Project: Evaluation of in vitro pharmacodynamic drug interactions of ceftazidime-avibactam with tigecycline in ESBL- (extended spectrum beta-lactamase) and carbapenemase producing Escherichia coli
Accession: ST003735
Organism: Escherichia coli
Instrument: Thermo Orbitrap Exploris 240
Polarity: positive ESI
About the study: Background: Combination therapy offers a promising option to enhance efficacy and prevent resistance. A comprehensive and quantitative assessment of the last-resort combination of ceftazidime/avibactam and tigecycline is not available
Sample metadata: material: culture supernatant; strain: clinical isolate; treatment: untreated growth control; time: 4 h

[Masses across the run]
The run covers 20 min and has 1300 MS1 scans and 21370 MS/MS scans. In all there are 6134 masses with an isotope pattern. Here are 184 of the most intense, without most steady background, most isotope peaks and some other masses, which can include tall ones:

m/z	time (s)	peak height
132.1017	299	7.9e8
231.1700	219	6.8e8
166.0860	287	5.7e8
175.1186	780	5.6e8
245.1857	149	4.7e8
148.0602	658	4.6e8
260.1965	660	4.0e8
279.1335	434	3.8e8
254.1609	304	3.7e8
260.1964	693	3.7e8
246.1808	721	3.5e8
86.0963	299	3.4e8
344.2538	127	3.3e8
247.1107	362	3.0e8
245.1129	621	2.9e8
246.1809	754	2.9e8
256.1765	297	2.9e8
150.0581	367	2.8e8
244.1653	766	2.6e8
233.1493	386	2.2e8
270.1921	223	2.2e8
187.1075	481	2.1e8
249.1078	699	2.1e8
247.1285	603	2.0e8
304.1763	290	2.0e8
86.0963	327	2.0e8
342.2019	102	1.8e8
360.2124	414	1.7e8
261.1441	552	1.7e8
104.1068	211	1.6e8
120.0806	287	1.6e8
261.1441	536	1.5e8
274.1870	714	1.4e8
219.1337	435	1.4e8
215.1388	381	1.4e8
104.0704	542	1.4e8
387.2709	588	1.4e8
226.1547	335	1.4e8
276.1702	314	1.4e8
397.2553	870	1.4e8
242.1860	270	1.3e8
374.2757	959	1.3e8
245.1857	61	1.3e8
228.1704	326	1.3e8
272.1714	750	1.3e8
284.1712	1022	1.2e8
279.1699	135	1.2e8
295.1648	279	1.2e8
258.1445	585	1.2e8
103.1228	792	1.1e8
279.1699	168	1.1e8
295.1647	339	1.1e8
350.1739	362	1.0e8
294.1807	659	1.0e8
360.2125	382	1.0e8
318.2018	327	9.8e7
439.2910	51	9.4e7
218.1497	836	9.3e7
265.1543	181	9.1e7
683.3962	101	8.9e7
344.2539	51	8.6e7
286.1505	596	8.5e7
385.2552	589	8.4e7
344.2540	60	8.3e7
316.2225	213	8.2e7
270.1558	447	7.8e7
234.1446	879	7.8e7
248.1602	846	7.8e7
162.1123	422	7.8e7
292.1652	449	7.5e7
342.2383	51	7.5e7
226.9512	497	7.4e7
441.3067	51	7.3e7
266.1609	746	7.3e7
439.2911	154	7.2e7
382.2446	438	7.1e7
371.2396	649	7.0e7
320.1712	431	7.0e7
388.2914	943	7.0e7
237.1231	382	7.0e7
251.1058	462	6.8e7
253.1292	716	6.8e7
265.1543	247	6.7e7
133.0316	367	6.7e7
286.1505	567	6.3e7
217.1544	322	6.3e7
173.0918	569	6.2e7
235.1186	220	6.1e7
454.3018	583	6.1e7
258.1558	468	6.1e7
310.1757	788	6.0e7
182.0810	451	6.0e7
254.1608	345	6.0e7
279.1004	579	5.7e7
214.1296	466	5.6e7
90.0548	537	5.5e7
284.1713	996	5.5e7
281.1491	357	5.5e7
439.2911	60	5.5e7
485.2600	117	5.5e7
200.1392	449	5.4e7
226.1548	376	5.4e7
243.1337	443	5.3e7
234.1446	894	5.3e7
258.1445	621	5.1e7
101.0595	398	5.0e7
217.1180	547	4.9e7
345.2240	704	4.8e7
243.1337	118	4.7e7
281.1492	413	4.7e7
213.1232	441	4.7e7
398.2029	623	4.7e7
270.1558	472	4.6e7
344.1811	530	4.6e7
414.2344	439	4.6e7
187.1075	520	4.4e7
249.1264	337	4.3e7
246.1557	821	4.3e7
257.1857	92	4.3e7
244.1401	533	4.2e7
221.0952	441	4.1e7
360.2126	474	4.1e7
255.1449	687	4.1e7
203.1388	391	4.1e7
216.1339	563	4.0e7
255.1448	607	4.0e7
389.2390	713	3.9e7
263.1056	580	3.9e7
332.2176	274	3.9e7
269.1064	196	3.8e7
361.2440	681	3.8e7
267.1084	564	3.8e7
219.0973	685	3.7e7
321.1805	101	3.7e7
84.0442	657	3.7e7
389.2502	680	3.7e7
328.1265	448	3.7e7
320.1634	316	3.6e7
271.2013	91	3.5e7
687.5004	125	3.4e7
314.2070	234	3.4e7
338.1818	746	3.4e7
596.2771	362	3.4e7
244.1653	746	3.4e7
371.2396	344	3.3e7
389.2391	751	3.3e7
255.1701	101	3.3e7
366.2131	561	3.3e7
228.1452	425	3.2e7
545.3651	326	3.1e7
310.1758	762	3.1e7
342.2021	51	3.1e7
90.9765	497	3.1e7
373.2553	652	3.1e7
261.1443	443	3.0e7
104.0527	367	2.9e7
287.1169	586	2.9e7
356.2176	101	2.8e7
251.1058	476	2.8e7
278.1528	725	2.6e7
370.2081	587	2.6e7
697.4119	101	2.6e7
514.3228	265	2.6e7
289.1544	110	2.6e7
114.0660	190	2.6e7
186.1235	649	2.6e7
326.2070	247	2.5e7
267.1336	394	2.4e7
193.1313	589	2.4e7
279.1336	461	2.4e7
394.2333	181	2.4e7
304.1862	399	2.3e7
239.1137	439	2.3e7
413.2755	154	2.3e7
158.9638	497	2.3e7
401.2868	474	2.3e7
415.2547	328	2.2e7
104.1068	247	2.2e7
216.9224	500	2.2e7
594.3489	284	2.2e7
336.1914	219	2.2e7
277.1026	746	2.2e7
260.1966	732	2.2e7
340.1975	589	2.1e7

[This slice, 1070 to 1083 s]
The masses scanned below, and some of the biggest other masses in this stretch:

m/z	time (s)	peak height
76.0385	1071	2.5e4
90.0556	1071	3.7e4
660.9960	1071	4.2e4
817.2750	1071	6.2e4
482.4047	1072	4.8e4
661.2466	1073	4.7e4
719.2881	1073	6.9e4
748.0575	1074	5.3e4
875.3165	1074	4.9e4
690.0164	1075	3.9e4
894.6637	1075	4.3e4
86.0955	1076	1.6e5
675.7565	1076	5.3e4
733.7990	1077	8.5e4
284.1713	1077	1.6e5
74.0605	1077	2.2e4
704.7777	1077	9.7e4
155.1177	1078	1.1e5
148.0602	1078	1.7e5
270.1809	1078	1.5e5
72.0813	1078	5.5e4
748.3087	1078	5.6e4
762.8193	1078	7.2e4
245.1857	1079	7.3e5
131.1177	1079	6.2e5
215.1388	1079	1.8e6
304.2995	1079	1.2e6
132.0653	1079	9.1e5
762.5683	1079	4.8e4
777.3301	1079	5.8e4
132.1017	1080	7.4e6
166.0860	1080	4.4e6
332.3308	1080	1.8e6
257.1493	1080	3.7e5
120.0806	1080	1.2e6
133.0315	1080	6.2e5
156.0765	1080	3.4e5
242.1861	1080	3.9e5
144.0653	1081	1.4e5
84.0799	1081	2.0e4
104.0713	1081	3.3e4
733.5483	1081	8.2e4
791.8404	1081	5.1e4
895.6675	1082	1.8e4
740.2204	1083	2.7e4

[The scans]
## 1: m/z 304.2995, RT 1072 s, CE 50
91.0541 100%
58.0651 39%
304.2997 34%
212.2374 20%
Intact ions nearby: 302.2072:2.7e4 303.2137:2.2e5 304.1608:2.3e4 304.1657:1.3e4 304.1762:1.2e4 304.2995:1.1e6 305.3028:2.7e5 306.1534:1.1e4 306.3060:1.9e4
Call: The ion is C21H38N+. (p = 1.00)

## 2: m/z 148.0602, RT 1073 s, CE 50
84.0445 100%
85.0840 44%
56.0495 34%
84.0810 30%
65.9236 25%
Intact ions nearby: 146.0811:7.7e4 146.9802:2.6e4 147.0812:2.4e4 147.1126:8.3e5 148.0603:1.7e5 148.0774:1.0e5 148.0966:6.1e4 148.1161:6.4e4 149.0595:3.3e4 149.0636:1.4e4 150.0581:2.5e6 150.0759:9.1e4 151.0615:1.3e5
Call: Peaks explained: 84.0445 C4H6NO+, 56.0495 C3H6N+. Tentatively glutamic acid, NC(CCC(=O)O)C(=O)O or a related isomer (C5H9NO4, [M+H]+). (p = 0.53) Class: Carboxylic acids and derivatives. The spectrum may be mixed.
Candidates for C5H9NO4 [M+H]+, with the chance of each:
  glutamic acid, NC(CCC(=O)O)C(=O)O 0.48
  4-Hydroxyglutamate semialdehyde, NC(CC(O)C=O)C(=O)O 0.09
  2-amino-3-(3-hydroxyoxiran-2-yl)propanoic acid, NC(CC1OC1O)C(=O)O 0.04
  not listed 0.39

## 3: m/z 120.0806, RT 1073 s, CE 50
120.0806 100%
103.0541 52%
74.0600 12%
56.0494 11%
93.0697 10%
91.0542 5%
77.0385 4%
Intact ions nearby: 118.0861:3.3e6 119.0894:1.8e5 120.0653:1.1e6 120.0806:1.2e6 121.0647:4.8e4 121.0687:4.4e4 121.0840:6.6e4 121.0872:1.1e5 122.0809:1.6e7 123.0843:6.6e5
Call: Fragment formulas: 103.0541 C8H7+, 93.0697 C7H9+, 91.0542 C7H7+, 56.0494 C3H6N+. The ion is C8H10N+. May be an in-source fragment. (p = 1.00)

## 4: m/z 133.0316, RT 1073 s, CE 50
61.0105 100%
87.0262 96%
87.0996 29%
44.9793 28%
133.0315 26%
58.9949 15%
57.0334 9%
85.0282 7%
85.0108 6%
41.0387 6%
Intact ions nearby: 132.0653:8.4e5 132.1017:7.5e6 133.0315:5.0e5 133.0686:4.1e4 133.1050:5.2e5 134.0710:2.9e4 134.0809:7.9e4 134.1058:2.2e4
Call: Peaks explained: 87.0262 C4H7S+, 85.0282 C4H5O2+, 61.0105 C2H5S+, 58.9949 C2H3S+, 57.0334 C3H5O+, 44.9793 CHS+. Ion C5H9O2S+, likely [M+H]+ of C5H8O2S; structure open. (p = 0.73) The spectrum may be mixed.
Candidates for C5H8O2S [M+H]+, with the chance of each:
  3-methylsulfanyloxolan-2-one, CSC1CCOC1=O 0.19
  not listed 0.81

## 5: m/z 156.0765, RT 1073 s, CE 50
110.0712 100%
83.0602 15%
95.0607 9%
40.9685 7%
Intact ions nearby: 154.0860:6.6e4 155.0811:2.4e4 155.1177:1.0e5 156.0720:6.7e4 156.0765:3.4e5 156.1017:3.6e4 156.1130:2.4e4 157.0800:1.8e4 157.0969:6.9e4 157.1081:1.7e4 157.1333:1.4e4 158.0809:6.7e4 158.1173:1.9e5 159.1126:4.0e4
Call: Peaks explained: 110.0712 C5H8N3+, 83.0602 C4H7N2+. [M+H]+ of C6H9N3O2: histidine, NC(Cc1c[nH]cn1)C(=O)O. (p = 0.94).
Candidates for C6H9N3O2 [M+H]+, with the chance of each:
  histidine, NC(Cc1c[nH]cn1)C(=O)O 0.94
  not listed 0.06

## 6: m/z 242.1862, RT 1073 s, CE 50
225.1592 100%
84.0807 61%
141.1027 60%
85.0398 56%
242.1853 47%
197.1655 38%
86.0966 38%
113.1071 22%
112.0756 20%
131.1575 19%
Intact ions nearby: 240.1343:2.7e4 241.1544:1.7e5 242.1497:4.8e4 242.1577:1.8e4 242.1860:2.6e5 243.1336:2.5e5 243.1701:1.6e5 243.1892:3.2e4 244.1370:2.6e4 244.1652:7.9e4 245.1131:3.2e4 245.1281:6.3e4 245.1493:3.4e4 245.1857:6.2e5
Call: Assigned product ions: 225.1592 C12H21N2O2+, 84.0807 C5H10N+. Ion C12H24N3O2+, likely [M+H]+ of C12H23N3O2; structure open. (p = 0.74).
Candidates for C12H23N3O2 [M+H]+, with the chance of each:
  3-(4-aminobutyl)-6-(2-methylpropyl)piperazine-2,5-dione, CC(C)CC1NC(=O)C(CCCCN)NC1=O 0.34
  3-(4-aminobutyl)-6-[(2S)-butan-2-yl]piperazine-2,5-dione, CCC(C)C1NC(=O)C(CCCCN)NC1=O (in silico) 0.12
  not listed 0.54

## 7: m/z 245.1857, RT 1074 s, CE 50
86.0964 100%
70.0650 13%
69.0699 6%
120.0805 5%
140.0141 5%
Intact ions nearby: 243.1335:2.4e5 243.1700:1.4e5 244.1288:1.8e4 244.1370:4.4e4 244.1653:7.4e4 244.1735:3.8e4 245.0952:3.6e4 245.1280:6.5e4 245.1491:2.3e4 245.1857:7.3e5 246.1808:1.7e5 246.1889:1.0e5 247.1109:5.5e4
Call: Fragment formulas: 120.0805 C8H10N+, 86.0964 C5H12N+, 70.0650 C4H8N+, 69.0699 C5H9+. Tentatively H-Leu-Ile-OH, CCC(C)C(NC(=O)C(N)CC(C)C)C(=O)O or a related isomer (C12H24N2O3, [M+H]+). (p = 0.58)

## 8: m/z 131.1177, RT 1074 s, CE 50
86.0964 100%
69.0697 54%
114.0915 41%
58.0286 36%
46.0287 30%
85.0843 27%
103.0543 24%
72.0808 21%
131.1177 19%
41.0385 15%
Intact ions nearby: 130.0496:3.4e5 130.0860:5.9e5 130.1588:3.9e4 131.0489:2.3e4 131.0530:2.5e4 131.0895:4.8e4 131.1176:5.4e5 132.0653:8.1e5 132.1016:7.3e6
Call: Assigned ions: 114.0915 C6H12NO+, 86.0964 C5H12N+, 72.0808 C4H10N+, 69.0697 C5H9+, 58.0286 C2H4NO+, 46.0287 CH4NO+. Ion C6H15N2O+, likely [M+H]+ of C6H14N2O; structure open. (p = 0.97).
Candidates for C6H14N2O [M+H]+, with the chance of each:
  N-(5-aminopentyl)formamide, NCCCCCNC=O 0.45
  not listed 0.55

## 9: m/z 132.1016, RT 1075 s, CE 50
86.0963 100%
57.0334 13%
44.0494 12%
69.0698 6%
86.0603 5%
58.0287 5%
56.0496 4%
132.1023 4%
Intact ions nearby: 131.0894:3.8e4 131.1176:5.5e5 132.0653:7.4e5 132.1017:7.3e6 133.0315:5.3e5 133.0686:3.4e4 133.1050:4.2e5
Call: Losses: CH2O2 (formic acid (or H2O + CO)) to 86.0963, C4H8O2 (C4H8O2) to 44.0494. Diagnostic: 86.0963 leucine/isoleucine immonium. C6H13NO2, [M+H]+: Leucine or an isomer (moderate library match). CC(C)CC(N)C(=O)O The isomer Norleucine (CCCCC(N)C(=O)O) fits about as well.

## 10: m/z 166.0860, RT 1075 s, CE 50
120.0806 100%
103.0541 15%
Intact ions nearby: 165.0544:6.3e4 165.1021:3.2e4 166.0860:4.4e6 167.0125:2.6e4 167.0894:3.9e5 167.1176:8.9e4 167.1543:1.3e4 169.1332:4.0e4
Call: Fragments: 120.0806 C8H10N+, 103.0541 C8H7+. Putatively Phenylalanine (C9H11NO2, [M+H]+): NC(Cc1ccccc1)C(=O)O

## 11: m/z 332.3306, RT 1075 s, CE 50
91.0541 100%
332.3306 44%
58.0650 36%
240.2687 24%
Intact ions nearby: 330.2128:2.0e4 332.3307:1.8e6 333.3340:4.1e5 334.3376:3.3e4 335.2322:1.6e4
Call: Assigned product ions: 240.2687 C16H34N+, 91.0541 C7H7+, 58.0650 C3H8N+. Benzyl-dimethyl-tetradecylammonium, CCCCCCCCCCCCCC[N+](C)(C)Cc1ccccc1 or a close isomer (C23H42N, [M]+). (p = 0.97) Class: Benzene and substituted derivatives.

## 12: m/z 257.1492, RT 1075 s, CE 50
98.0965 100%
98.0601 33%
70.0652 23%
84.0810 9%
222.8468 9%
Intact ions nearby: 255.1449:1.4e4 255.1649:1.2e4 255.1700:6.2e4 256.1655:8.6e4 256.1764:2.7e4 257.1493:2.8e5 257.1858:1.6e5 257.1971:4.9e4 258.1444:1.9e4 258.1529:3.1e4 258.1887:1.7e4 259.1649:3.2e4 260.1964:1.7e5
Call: Assigned ions: 98.0965 C6H12N+, 98.0601 C5H8NO+, 84.0810 C5H10N+, 70.0652 C4H8N+. Ion C12H21N2O4+, likely [M+H]+ of C12H20N2O4; structure open. (p = 0.75).
Candidates for C12H20N2O4 [M+H]+, with the chance of each:
  CCC(C)C(NC(=O)CN1CCCC1=O)C(=O)O 0.10
  CC(C)CC(NC(=O)C1CCCN1C=O)C(=O)O (in silico) 0.06
  CCC(C)C(NC(=O)C1CCCN1C=O)C(=O)O (in silico) 0.05
  CC(C)CC(NC(=O)CN1CCCC1=O)C(=O)O 0.03
  not listed 0.76

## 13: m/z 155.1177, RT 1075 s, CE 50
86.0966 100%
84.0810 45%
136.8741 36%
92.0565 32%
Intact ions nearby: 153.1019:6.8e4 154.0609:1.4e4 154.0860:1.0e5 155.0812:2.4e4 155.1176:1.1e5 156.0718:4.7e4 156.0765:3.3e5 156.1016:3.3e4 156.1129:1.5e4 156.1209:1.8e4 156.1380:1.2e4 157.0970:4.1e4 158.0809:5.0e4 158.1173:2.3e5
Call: Assigned ions: 86.0966 C5H12N+, 84.0810 C5H10N+. Ion C8H15N2O+, likely [M+H]+ of C8H14N2O; structure open. (p = 0.72)

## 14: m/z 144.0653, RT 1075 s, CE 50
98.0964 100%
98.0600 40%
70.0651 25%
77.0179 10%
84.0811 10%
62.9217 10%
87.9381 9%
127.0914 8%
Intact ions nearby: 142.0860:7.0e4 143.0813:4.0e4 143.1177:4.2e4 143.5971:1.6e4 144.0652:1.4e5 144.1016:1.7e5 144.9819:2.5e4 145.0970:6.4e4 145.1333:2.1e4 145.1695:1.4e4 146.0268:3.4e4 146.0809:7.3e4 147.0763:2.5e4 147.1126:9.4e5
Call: Ion C6H10NO3+, likely [M+H]+ of C6H9NO3; structure open. Much of the strong signal is not assigned to this ion. The spectrum may be mixed.

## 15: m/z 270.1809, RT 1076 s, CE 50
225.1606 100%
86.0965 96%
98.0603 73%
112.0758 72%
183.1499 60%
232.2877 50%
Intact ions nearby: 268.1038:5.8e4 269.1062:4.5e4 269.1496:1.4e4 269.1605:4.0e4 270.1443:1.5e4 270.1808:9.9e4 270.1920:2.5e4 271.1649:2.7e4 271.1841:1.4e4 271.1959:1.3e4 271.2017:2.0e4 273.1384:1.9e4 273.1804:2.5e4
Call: Fragment formulas: 98.0603 C5H8NO+, 86.0965 C5H12N+. Ion formula probably C13H24N3O3+. (p = 0.73).
Candidates for C13H23N3O3 [M+H]+, with the chance of each:
  CC(=O)N1CCC(C(=O)N(C)C(C(N)=O)C(C)C)C1 0.13
  not listed 0.87

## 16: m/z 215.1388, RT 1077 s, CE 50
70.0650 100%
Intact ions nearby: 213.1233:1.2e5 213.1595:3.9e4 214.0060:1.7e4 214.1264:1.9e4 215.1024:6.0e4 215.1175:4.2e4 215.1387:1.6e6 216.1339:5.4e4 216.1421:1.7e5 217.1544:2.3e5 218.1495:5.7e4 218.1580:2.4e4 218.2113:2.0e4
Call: Likely H-Pro-Val-OH, CC(C)C(NC(=O)C1CCCN1)C(=O)O or a close isomer (C10H18N2O3, [M+H]+). (p = 0.78)

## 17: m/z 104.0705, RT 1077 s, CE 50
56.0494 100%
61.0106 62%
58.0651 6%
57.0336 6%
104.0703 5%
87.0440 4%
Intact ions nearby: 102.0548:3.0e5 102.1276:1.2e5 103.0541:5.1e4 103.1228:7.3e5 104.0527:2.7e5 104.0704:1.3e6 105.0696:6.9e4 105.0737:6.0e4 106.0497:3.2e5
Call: Assigned ions: 87.0440 C4H7O2+, 58.0651 C3H8N+, 57.0336 C3H5O+, 56.0494 C3H6N+. Ion C4H10NO2+, likely [M+H]+ of C4H9NO2; structure open. (p = 0.86).
Candidates for C4H9NO2 [M+H]+, with the chance of each:
  (3-aminooxetan-3-yl)methanol, NC1(CO)COC1 0.11
  not listed 0.89

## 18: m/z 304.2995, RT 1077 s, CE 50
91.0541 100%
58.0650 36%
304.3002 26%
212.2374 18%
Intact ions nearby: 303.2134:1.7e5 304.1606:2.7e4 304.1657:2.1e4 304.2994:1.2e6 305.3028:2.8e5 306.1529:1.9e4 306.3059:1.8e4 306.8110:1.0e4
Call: Fragments: 212.2374 C14H30N+, 91.0541 C7H7+, 58.0650 C3H8N+. The ion is C21H38N+. (p = 1.00)

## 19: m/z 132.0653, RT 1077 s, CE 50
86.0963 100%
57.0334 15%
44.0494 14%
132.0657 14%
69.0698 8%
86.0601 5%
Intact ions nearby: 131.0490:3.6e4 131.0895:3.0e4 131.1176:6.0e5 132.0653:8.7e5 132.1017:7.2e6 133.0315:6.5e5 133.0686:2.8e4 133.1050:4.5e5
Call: Assigned product ions: 86.0601 C4H8NO+, 57.0334 C3H5O+, 44.0494 C2H6N+. The ion is C5H10NO3+. Much of the strong signal is not assigned to this ion. The spectrum may be mixed.

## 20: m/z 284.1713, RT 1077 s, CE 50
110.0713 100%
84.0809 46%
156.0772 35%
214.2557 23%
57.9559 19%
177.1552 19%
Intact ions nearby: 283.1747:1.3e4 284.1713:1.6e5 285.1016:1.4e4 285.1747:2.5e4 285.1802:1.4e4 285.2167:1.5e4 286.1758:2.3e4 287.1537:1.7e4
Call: Assigned product ions: 156.0772 C6H10N3O2+, 110.0713 C5H8N3+, 84.0809 C5H10N+. Tentatively lysylhistidine, NCCCCC(N)C(=O)NC(Cc1cnc[nH]1)C(=O)O or a related isomer (C12H21N5O3, [M+H]+). (p = 0.69)

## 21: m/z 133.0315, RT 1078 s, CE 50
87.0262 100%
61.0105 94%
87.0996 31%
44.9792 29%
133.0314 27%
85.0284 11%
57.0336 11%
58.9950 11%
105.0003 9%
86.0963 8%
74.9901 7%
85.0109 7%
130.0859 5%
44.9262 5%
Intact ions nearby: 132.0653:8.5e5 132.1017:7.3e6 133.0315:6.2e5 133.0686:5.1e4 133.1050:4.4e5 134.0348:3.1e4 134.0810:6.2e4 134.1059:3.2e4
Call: Fragments: 87.0262 C4H7S+, 61.0105 C2H5S+. Ion C5H9O2S+, likely [M+H]+ of C5H8O2S; structure open. (p = 0.73).
Candidates for C5H8O2S [M+H]+, with the chance of each:
  3-methylsulfanyloxolan-2-one, CSC1CCOC1=O 0.19
  not listed 0.81

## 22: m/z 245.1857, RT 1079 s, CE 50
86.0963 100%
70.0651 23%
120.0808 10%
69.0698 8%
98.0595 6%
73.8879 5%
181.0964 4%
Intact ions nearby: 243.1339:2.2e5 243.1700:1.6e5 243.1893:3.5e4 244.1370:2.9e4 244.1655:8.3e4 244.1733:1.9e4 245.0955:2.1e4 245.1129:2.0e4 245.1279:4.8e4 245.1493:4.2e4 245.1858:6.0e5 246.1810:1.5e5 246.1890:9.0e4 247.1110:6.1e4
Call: Assigned product ions: 86.0963 C5H12N+, 70.0651 C4H8N+. Tentatively H-Leu-Ile-OH, CCC(C)C(NC(=O)C(N)CC(C)C)C(=O)O or a related isomer (C12H24N2O3, [M+H]+). (p = 0.57)

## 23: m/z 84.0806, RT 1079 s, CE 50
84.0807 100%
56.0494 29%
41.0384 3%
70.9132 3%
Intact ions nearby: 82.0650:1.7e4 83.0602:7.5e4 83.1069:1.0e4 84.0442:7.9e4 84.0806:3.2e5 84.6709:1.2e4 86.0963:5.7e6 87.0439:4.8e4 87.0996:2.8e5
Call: Ion C5H10N+, likely [M+H]+ of C5H9N; structure open. (p = 0.84).
Candidates for C5H9N [M+H]+, with the chance of each:
  2-Methylbutyronitrile, CCC(C)C#N 0.07
  1-methyl-1-azaspiro[2.2]pentane, CN1CC12CC2 0.03
  not listed 0.90

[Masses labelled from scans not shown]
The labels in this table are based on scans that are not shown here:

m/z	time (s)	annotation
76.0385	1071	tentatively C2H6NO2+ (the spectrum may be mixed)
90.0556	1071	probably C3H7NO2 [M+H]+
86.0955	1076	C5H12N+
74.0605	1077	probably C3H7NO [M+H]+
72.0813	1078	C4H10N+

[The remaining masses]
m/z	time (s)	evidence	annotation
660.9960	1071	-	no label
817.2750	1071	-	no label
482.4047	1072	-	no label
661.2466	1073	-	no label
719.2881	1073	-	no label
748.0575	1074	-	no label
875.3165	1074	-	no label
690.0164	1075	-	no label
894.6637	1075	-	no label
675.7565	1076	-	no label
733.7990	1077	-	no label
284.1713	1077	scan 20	tentatively lysylhistidine or an isomer, C12H21N5O3 [M+H]+
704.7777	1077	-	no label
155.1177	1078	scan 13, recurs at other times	probably C8H14N2O [M+H]+ (perhaps background, or a peak's tail)
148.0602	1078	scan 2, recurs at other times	tentatively glutamic acid or an isomer, C5H9NO4 [M+H]+ (the spectrum may be mixed) (perhaps background, or a peak's tail)
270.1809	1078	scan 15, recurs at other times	tentatively C13H24N3O3+ (perhaps background, or a peak's tail)
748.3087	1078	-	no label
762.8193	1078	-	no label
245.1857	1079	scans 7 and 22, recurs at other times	tentatively H-Leu-Ile-OH or an isomer, C12H24N2O3 [M+H]+ (perhaps background, or a peak's tail)
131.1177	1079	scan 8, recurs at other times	probably C6H14N2O [M+H]+ (perhaps background, or a peak's tail)
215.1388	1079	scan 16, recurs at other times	likely H-Pro-Val-OH or an isomer, C10H18N2O3 [M+H]+ (perhaps background, or a peak's tail)
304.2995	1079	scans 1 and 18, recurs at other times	C21H38N+ (perhaps background, or a peak's tail)
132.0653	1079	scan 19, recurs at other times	probably C5H10NO3+ (the spectrum may be mixed) (perhaps background, or a peak's tail)
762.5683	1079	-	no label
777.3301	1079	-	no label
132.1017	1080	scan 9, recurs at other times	tentatively Leucine or an isomer, C6H13NO2 [M+H]+ (perhaps background, or a peak's tail)
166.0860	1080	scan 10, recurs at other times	putatively Phenylalanine, C9H11NO2 [M+H]+ (perhaps background, or a peak's tail)
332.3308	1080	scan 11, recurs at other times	Benzyl-dimethyl-tetradecylammonium or an isomer, C23H42N [M]+, usually a lab contaminant (perhaps background, or a peak's tail)
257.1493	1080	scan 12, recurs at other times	probably C12H20N2O4 [M+H]+ (perhaps background, or a peak's tail)
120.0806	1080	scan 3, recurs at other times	C8H10N+ (perhaps background, or a peak's tail)
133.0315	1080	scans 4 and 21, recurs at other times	probably C5H8O2S [M+H]+ (the spectrum may be mixed) (perhaps background, or a peak's tail)
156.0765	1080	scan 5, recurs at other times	histidine, C6H9N3O2 [M+H]+ (perhaps background, or a peak's tail)
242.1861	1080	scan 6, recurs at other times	probably C12H23N3O2 [M+H]+ (perhaps background, or a peak's tail)
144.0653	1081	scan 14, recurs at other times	probably C6H9NO3 [M+H]+ (the spectrum may be mixed) (perhaps background, or a peak's tail)
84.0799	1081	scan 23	probably C5H9N [M+H]+
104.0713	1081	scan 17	probably C4H9NO2 [M+H]+
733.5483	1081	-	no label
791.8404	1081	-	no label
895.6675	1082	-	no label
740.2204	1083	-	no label